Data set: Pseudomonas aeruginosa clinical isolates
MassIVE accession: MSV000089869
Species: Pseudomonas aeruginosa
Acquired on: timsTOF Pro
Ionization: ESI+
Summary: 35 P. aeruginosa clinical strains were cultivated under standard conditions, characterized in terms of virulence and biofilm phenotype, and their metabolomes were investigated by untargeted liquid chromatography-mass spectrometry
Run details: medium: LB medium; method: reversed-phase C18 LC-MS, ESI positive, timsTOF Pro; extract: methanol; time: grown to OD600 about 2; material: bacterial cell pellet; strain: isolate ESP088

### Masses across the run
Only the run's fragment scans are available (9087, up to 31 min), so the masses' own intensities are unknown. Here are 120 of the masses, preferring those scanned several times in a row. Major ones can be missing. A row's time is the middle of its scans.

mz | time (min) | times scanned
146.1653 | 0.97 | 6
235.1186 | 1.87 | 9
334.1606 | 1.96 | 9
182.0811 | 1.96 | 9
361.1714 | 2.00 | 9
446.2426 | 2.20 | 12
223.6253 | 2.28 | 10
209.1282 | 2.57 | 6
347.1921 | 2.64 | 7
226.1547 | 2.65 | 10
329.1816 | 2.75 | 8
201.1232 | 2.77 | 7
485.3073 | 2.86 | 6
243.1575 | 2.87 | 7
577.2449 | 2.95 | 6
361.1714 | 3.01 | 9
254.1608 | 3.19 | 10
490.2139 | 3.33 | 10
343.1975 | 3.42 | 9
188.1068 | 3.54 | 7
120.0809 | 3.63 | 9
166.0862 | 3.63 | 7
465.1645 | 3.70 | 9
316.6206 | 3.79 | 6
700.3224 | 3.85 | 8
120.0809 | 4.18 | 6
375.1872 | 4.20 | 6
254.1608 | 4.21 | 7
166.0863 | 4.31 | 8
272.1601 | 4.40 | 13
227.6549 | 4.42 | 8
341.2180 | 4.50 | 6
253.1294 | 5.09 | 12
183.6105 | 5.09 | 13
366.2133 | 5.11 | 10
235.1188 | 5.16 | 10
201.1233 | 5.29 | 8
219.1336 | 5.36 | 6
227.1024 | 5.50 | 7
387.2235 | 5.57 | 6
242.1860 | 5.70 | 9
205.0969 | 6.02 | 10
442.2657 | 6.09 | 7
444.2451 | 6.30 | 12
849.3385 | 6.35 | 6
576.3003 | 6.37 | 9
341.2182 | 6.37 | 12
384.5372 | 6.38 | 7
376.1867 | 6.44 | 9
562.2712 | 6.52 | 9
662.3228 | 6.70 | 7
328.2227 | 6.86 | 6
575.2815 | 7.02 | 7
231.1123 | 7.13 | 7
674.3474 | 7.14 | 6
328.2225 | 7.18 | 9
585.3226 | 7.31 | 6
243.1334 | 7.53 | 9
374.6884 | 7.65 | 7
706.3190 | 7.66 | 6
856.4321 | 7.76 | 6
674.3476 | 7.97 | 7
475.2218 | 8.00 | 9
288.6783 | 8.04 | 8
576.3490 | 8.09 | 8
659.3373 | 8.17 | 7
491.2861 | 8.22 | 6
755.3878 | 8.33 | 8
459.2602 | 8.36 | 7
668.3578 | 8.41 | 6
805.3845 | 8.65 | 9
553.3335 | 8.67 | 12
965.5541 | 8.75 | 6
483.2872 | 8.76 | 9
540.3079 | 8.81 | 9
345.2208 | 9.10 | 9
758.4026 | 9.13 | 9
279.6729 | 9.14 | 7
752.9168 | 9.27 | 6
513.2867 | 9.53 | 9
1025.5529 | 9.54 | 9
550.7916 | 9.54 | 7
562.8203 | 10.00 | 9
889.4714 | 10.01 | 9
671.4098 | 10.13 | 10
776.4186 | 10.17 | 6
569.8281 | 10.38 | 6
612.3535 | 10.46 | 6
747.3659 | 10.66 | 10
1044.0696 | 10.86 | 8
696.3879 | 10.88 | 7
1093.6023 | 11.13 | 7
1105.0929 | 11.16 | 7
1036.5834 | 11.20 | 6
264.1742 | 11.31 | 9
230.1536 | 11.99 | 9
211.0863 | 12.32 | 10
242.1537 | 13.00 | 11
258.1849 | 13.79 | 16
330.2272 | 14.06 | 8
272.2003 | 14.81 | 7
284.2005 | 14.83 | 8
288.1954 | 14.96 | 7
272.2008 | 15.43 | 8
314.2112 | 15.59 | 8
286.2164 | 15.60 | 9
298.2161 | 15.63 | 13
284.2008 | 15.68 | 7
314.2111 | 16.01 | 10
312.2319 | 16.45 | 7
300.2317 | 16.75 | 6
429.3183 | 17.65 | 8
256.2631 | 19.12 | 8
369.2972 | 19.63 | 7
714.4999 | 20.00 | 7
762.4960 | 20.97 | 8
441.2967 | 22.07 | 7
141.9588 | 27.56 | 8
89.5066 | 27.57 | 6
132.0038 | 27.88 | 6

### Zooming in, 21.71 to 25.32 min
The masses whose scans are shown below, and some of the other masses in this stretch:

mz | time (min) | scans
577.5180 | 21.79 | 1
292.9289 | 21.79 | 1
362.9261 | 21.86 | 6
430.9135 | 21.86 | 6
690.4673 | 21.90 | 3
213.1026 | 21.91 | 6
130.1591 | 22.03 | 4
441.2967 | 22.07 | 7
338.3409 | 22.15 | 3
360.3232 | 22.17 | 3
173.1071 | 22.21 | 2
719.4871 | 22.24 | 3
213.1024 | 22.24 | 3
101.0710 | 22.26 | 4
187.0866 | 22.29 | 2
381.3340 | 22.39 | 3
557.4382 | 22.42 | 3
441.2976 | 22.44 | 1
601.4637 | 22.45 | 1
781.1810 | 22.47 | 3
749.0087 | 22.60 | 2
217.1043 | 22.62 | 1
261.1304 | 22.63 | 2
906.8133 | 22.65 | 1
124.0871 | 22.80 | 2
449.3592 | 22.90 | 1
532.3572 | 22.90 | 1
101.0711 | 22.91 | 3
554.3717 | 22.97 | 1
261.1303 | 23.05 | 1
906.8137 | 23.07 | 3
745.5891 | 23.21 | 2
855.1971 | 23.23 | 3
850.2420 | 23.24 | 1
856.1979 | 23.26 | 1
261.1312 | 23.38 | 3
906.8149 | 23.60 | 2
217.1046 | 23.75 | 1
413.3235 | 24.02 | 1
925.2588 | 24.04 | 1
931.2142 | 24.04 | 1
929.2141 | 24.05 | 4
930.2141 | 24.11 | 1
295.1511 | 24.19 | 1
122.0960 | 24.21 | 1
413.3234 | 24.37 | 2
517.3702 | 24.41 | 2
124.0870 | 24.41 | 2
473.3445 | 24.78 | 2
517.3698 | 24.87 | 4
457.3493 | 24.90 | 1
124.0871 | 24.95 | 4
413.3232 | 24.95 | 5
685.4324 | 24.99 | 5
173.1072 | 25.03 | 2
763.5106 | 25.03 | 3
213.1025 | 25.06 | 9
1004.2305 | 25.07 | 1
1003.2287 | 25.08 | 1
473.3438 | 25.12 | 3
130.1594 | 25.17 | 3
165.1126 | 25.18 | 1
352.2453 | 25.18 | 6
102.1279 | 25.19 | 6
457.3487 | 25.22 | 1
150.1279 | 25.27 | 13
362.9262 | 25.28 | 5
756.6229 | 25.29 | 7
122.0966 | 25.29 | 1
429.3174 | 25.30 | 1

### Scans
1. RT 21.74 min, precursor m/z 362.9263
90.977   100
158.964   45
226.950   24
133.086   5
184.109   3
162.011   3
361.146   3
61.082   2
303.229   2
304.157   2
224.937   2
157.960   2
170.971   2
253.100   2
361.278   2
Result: Likely salt cluster ion.

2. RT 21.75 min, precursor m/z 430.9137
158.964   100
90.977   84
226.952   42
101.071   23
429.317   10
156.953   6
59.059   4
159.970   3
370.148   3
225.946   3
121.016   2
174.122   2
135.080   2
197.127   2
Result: Likely salt cluster ion.

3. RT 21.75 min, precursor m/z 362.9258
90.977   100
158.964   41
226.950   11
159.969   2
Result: Likely salt cluster ion.

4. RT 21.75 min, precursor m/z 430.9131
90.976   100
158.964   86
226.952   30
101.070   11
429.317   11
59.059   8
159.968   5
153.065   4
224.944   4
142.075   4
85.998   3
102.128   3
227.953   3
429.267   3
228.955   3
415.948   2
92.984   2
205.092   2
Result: Likely salt cluster ion.

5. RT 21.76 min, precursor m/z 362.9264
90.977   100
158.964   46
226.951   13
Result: Likely salt cluster ion.

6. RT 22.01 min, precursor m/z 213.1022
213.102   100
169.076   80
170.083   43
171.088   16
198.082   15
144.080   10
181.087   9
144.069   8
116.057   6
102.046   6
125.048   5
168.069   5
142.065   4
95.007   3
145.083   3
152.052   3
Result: Harmine, C13H12N2O, [M+H]+, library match (level 2). SMILES COc1ccc2c(c1)[nH]c1c(C)nccc12. (Harmala alkaloids).
Peaks: 142.065 C10H8N+ (C3H5NO lost) | 169.076 C11H9N2+ (C2H4O lost) | 170.083 C11H10N2+• | 213.102 C13H13N2O+ precursor

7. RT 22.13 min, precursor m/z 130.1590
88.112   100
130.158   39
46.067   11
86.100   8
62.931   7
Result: The ion is C8H20N+. Likely class: Organonitrogen compounds.
Peaks: 88.112 C5H14N+ (C3H6 lost) | 130.158 C8H20N+ precursor

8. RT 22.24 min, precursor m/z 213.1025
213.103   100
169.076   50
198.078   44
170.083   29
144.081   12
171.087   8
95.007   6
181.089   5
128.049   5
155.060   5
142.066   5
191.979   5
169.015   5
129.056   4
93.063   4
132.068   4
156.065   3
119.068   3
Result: Level 3: C13H12N2O | [M+H]+ | Harmine or isomer | COc1ccc2c(c1)[nH]c1c(C)nccc12. Class: Harmala alkaloids.
Peaks: 128.049 C9H6N+ (C4H7NO lost) | 144.081 C10H10N+ (C3H3NO lost) | 155.060 C10H7N2+ (C3H6O lost) | 169.076 C11H9N2+ (C2H4O lost) | 170.083 C11H10N2+• | 198.078 C12H10N2O+• | 213.103 C13H13N2O+ precursor

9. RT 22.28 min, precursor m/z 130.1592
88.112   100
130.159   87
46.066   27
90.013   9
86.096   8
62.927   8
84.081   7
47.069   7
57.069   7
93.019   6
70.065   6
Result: The ion is C8H20N+. Likely class: Organonitrogen compounds.
Peaks: 46.066 C2H8N+ (C6H12 lost) | 86.096 C5H12N+ (C3H8 lost) | 88.112 C5H14N+ (C3H6 lost) | 130.159 C8H20N+ precursor

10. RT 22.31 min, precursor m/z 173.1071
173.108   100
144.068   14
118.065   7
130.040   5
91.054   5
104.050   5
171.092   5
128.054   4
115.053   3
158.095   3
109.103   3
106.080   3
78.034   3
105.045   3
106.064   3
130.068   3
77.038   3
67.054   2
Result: The ion is C11H13N2+.
Peaks: 67.054 C5H7+ | 77.038 C6H5+ (C5H8N2 lost) | 78.034 C5H4N+ (C6H9N lost) | 91.054 C7H7+ (C4H6N2 lost) | 104.050 C7H6N+ (C4H7N lost) | 105.045 C6H5N2+ (C5H8 lost) | 118.065 C8H8N+ (C3H5N lost) | 144.068 C9H8N2+• | 173.108 C11H13N2+ precursor

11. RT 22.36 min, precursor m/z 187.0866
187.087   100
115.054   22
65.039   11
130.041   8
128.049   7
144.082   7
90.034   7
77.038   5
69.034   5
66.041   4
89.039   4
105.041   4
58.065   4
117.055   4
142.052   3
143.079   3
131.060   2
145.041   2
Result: Likely formula C11H10N2O ([M+H]+, ion C11H11N2O+).
Chance of each structure for C11H10N2O [M+H]+: 2-methylquinoline-4-carboxamide, Cc1cc(C(N)=O)c2ccccc2n1, p=0.36 | Oxonoreleagnine, OC1=NCCc2c1[nH]c1ccccc21, p=0.07 | naphthalen-1-ylurea, NC(=O)Nc1cccc2ccccc12, p=0.06 | something else, p=0.51
Peaks: 65.039 C5H5+ | 69.034 C4H5O+ | 77.038 C6H5+ | 89.039 C7H5+ (C4H6N2O lost) | 90.034 C6H4N+ (C5H7NO lost) | 115.054 C9H7+ (C2H4N2O lost) | 128.049 C9H6N+ (C2H5NO lost) | 130.041 C9H6O+• | 131.060 C8H7N2+ (C3H4O lost) | 142.052 C9H6N2+• | 187.087 C11H11N2O+ precursor

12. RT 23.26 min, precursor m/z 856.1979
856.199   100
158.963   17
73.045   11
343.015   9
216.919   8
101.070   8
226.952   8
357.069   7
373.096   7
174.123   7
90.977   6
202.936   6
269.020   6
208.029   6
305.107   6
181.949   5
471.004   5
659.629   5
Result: Unknown.

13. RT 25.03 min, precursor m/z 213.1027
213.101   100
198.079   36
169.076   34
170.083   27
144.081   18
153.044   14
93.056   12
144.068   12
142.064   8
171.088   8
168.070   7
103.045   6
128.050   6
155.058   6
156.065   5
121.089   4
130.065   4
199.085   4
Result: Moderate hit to Harmine, COc1ccc2c(c1)[nH]c1c(C)nccc12; C13H12N2O as [M+H]+. The formula is firmer than the structure. Class: Alkaloids and derivatives / Harmala alkaloids.
Peaks: 128.050 C9H6N+ (C4H7NO lost) | 144.081 C10H10N+ (C3H3NO lost) | 169.076 C11H9N2+ (C2H4O lost) | 170.083 C11H10N2+• | 198.079 C12H10N2O+• | 213.101 C13H13N2O+ precursor

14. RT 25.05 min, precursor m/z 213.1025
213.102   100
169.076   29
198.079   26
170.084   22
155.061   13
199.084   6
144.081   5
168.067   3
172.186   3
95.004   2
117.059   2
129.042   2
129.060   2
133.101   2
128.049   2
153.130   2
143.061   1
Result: [M+H]+ of Harmine (C13H12N2O); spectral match. COc1ccc2c(c1)[nH]c1c(C)nccc12. Class: Harmala alkaloids.
Peaks: 128.049 C9H6N+ (C4H7NO lost) | 143.061 C9H7N2+ (C4H6O lost) | 144.081 C10H10N+ (C3H3NO lost) | 155.061 C10H7N2+ (C3H6O lost) | 169.076 C11H9N2+ (C2H4O lost) | 170.084 C11H10N2+• | 198.079 C12H10N2O+• | 213.102 C13H13N2O+ precursor

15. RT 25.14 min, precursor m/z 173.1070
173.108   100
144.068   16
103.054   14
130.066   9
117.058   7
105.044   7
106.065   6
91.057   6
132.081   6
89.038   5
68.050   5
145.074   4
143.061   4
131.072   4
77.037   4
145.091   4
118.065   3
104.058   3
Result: The ion is C11H13N2+.
Peaks: 68.050 C4H6N+ | 89.038 C7H5+ (C4H8N2 lost) | 103.054 C8H7+ (C3H6N2 lost) | 106.065 C7H8N+ (C4H5N lost) | 117.058 C8H7N+• | 118.065 C8H8N+ (C3H5N lost) | 130.066 C9H8N+ (C2H5N lost) | 131.072 C9H9N+• | 132.081 C9H10N+ (C2H3N lost) | 143.061 C9H7N2+ (C2H6 lost) | 144.068 C9H8N2+• | 173.108 C11H13N2+ precursor

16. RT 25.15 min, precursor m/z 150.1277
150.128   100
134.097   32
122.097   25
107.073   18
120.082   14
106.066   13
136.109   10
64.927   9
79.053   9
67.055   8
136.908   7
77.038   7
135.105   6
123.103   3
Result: The ion is C10H16N+.
Peaks: 67.055 C5H7+ (C5H9N lost) | 77.038 C6H5+ (C4H11N lost) | 106.066 C7H8N+ (C3H8 lost) | 107.073 C7H9N+• | 120.082 C8H10N+ (C2H6 lost) | 122.097 C8H12N+ (C2H4 lost) | 134.097 C9H12N+ (CH4 lost) | 135.105 C9H13N+• | 150.128 C10H16N+ precursor

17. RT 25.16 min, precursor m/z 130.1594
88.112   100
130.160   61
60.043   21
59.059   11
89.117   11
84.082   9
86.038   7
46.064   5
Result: The ion is C8H20N+. Likely class: Organonitrogen compounds.
Peaks: 88.112 C5H14N+ (C3H6 lost) | 130.160 C8H20N+ precursor

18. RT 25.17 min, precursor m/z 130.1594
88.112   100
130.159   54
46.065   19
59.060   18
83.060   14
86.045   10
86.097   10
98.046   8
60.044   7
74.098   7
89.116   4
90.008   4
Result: The ion is C8H20N+. Likely class: Organonitrogen compounds.
Peaks: 46.065 C2H8N+ (C6H12 lost) | 86.097 C5H12N+ (C3H8 lost) | 88.112 C5H14N+ (C3H6 lost) | 130.159 C8H20N+ precursor

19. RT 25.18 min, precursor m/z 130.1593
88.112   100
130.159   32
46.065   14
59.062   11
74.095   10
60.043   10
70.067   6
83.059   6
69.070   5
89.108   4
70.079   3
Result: The ion is C8H20N+. Likely class: Organonitrogen compounds.
Peaks: 46.065 C2H8N+ (C6H12 lost) | 69.070 C5H9+ | 88.112 C5H14N+ (C3H6 lost) | 130.159 C8H20N+ precursor

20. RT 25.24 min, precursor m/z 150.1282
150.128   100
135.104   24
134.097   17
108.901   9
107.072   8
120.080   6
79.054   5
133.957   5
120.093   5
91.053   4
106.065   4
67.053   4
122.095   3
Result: The ion is C10H16N+.
Peaks: 79.054 C6H7+ (C4H9N lost) | 91.053 C7H7+ (C3H9N lost) | 106.065 C7H8N+ (C3H8 lost) | 107.072 C7H9N+• | 120.093 C9H12+• | 134.097 C9H12N+ (CH4 lost) | 135.104 C9H13N+• | 150.128 C10H16N+ precursor

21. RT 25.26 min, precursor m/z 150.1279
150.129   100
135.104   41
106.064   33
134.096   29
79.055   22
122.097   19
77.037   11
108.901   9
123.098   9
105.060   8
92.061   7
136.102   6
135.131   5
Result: The ion is C10H16N+.
Peaks: 79.055 C6H7+ (C4H9N lost) | 92.061 C7H8+• | 122.097 C8H12N+ (C2H4 lost) | 134.096 C9H12N+ (CH4 lost) | 135.104 C9H13N+• | 150.129 C10H16N+ precursor

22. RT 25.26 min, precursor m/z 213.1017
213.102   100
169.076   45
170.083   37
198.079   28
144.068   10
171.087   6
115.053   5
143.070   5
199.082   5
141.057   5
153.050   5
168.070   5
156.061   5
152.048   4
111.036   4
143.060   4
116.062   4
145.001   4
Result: [M+H]+ of C13H12N2O, probably Harmine, COc1ccc2c(c1)[nH]c1c(C)nccc12. Likely class: Harmala alkaloids.
Chance of each structure for C13H12N2O [M+H]+: Harmine, COc1ccc2c(c1)[nH]c1c(C)nccc12, p=0.84 | something else, p=0.16
Peaks: 141.057 C10H7N+• | 143.060 C9H7N2+ (C4H6O lost) | 144.068 C9H8N2+• | 169.076 C11H9N2+ (C2H4O lost) | 170.083 C11H10N2+• | 198.079 C12H10N2O+• | 213.102 C13H13N2O+ precursor

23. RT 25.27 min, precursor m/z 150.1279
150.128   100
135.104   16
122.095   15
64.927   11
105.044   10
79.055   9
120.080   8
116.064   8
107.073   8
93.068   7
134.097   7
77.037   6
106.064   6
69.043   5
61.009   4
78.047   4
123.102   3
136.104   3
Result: The ion is C10H16N+.

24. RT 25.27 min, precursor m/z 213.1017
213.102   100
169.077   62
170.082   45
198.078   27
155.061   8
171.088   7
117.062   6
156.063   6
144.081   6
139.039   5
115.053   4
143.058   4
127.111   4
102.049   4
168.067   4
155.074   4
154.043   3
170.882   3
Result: Likely formula C13H12N2O ([M+H]+, ion C13H13N2O+). A better scan would help confirm this.
Chance of each structure for C13H12N2O [M+H]+: Harmine, COc1ccc2c(c1)[nH]c1c(C)nccc12, p=0.39 | 6-Methoxyharman, COc1ccc2[nH]c3c(C)nccc3c2c1, p=0.12 | 7-methoxy-1-methyl-2H-pyrido[3,4-b]indole, COc1ccc2c3cc[nH]c(C)c-3nc2c1, p=0.04 | something else, p=0.45
Peaks: 115.053 C9H7+ (C4H6N2O lost) | 144.081 C10H10N+ (C3H3NO lost) | 155.061 C10H7N2+ (C3H6O lost) | 169.077 C11H9N2+ (C2H4O lost) | 198.078 C12H10N2O+• | 213.102 C13H13N2O+ precursor

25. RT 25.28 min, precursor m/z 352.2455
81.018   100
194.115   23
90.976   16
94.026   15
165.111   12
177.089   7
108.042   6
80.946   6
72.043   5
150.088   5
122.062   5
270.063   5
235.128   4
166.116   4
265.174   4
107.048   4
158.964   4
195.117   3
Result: Likely formula C18H35NO4 ([M+Na]+, ion C18H35NNaO4+). A better scan would help confirm this.
Chance of each structure for C18H35NO4 [M+Na]+: CCCCCCCCC1OOC(CCCCCCCC(N)=O)O1 (in silico), p=0.11 | something else, p=0.89
Peaks: 72.043 C3H6NO+ | 94.026 C3H5NNaO+ | 108.042 C4H7NNaO+ | 165.111 C7H17O4+ | 177.089 C9H14NaO2+ | 194.115 C9H17NNaO2+

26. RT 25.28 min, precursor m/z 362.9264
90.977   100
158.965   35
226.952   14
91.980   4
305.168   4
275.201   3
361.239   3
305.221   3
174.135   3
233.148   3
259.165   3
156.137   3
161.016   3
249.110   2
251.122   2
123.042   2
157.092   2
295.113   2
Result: Likely salt cluster ion.

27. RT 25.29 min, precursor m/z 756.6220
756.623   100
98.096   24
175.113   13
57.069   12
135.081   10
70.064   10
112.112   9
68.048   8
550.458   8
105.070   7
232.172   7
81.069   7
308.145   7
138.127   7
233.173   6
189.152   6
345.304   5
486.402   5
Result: Small ions: 138.127 C9H16N+, 135.081 C9H11O+, 112.112 C7H14N+, 105.070 C8H9+, 98.096 C6H12N+, 70.064 C4H8N+. Commonly read as 70.064 (proline immonium), though other structures fit.

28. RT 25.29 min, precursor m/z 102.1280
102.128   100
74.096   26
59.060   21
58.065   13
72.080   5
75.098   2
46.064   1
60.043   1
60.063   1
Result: [M+H]+ of C6H15N, probably Triethylamine, CCN(CC)CC. Likely class: Organonitrogen compounds. A better scan would help confirm this.
Chance of each structure for C6H15N [M+H]+: Triethylamine, CCN(CC)CC, p=0.76 | something else, p=0.24
Peaks: 58.065 C3H8N+ (C3H8 lost) | 74.096 C4H12N+ (C2H4 lost) | 102.128 C6H16N+ precursor

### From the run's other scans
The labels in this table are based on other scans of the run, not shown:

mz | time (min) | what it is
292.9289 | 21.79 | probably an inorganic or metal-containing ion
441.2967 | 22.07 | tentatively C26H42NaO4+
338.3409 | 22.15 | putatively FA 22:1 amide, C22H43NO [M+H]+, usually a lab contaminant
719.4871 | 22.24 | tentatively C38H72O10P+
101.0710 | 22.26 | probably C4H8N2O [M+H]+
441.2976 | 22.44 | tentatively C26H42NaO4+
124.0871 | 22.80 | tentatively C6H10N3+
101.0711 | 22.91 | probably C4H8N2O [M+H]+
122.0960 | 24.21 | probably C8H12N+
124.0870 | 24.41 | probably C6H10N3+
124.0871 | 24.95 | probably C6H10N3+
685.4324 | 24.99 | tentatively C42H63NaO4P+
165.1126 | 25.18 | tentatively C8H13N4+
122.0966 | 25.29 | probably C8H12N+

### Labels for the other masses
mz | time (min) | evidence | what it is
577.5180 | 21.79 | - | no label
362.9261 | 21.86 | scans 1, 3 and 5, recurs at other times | probably a salt cluster ion (perhaps background, or a peak's tail)
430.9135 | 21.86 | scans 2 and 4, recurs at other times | probably a salt cluster ion (perhaps background, or a peak's tail)
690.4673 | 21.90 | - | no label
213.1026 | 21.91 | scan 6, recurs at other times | putatively Harmine, C13H12N2O [M+H]+ (perhaps background, or a peak's tail)
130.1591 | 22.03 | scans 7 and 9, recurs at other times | C8H20N+ (perhaps background, or a peak's tail)
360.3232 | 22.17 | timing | probably [M+Na]+ of the molecule that gives 338.3409 (putatively FA 22:1 amide), usually a lab contaminant
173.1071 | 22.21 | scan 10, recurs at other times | C11H13N2+ (perhaps background, or a peak's tail)
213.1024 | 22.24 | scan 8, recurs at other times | tentatively Harmine or an isomer, C13H12N2O [M+H]+ (perhaps background, or a peak's tail)
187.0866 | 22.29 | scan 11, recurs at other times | probably C11H10N2O [M+H]+ (perhaps background, or a peak's tail)
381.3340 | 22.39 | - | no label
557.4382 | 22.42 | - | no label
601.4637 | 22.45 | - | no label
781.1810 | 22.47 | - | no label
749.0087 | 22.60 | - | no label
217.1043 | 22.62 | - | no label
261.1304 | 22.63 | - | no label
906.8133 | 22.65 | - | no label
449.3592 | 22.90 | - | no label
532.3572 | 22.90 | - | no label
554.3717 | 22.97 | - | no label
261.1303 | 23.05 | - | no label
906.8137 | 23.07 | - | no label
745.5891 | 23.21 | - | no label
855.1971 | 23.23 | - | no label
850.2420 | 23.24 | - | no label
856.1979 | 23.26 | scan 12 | no label
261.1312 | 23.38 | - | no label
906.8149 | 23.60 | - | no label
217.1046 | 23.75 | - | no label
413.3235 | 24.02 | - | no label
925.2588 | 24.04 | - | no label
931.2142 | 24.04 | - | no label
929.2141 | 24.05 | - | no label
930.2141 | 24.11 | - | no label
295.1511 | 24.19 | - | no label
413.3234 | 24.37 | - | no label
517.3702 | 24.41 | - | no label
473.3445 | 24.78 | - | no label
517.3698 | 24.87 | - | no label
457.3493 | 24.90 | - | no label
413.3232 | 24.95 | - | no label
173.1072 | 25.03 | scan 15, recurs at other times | C11H13N2+ (perhaps background, or a peak's tail)
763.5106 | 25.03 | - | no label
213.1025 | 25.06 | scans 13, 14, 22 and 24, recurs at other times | putatively Harmine, C13H12N2O [M+H]+ (perhaps background, or a peak's tail)
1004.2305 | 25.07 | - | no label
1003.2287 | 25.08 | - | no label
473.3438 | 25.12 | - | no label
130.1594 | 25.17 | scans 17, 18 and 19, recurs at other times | C8H20N+ (perhaps background, or a peak's tail)
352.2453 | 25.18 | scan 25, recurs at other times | probably C18H35NO4 [M+Na]+ (perhaps background, or a peak's tail)
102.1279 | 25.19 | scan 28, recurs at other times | likely Triethylamine, C6H15N [M+H]+, usually a lab contaminant (perhaps background, or a peak's tail)
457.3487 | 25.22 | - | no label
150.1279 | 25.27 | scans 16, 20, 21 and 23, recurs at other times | C10H16N+ (perhaps background, or a peak's tail)
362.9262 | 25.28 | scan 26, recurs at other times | probably a salt cluster ion (perhaps background, or a peak's tail)
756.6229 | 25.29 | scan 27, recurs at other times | no label (perhaps background, or a peak's tail)
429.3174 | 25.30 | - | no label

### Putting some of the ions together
- At 22.15 min, 2 masses probably come from one molecule, putatively FA 22:1 amide (C22H43NO), usually a lab contaminant: 338.3409 [M+H]+ and 360.3232 [M+Na]+.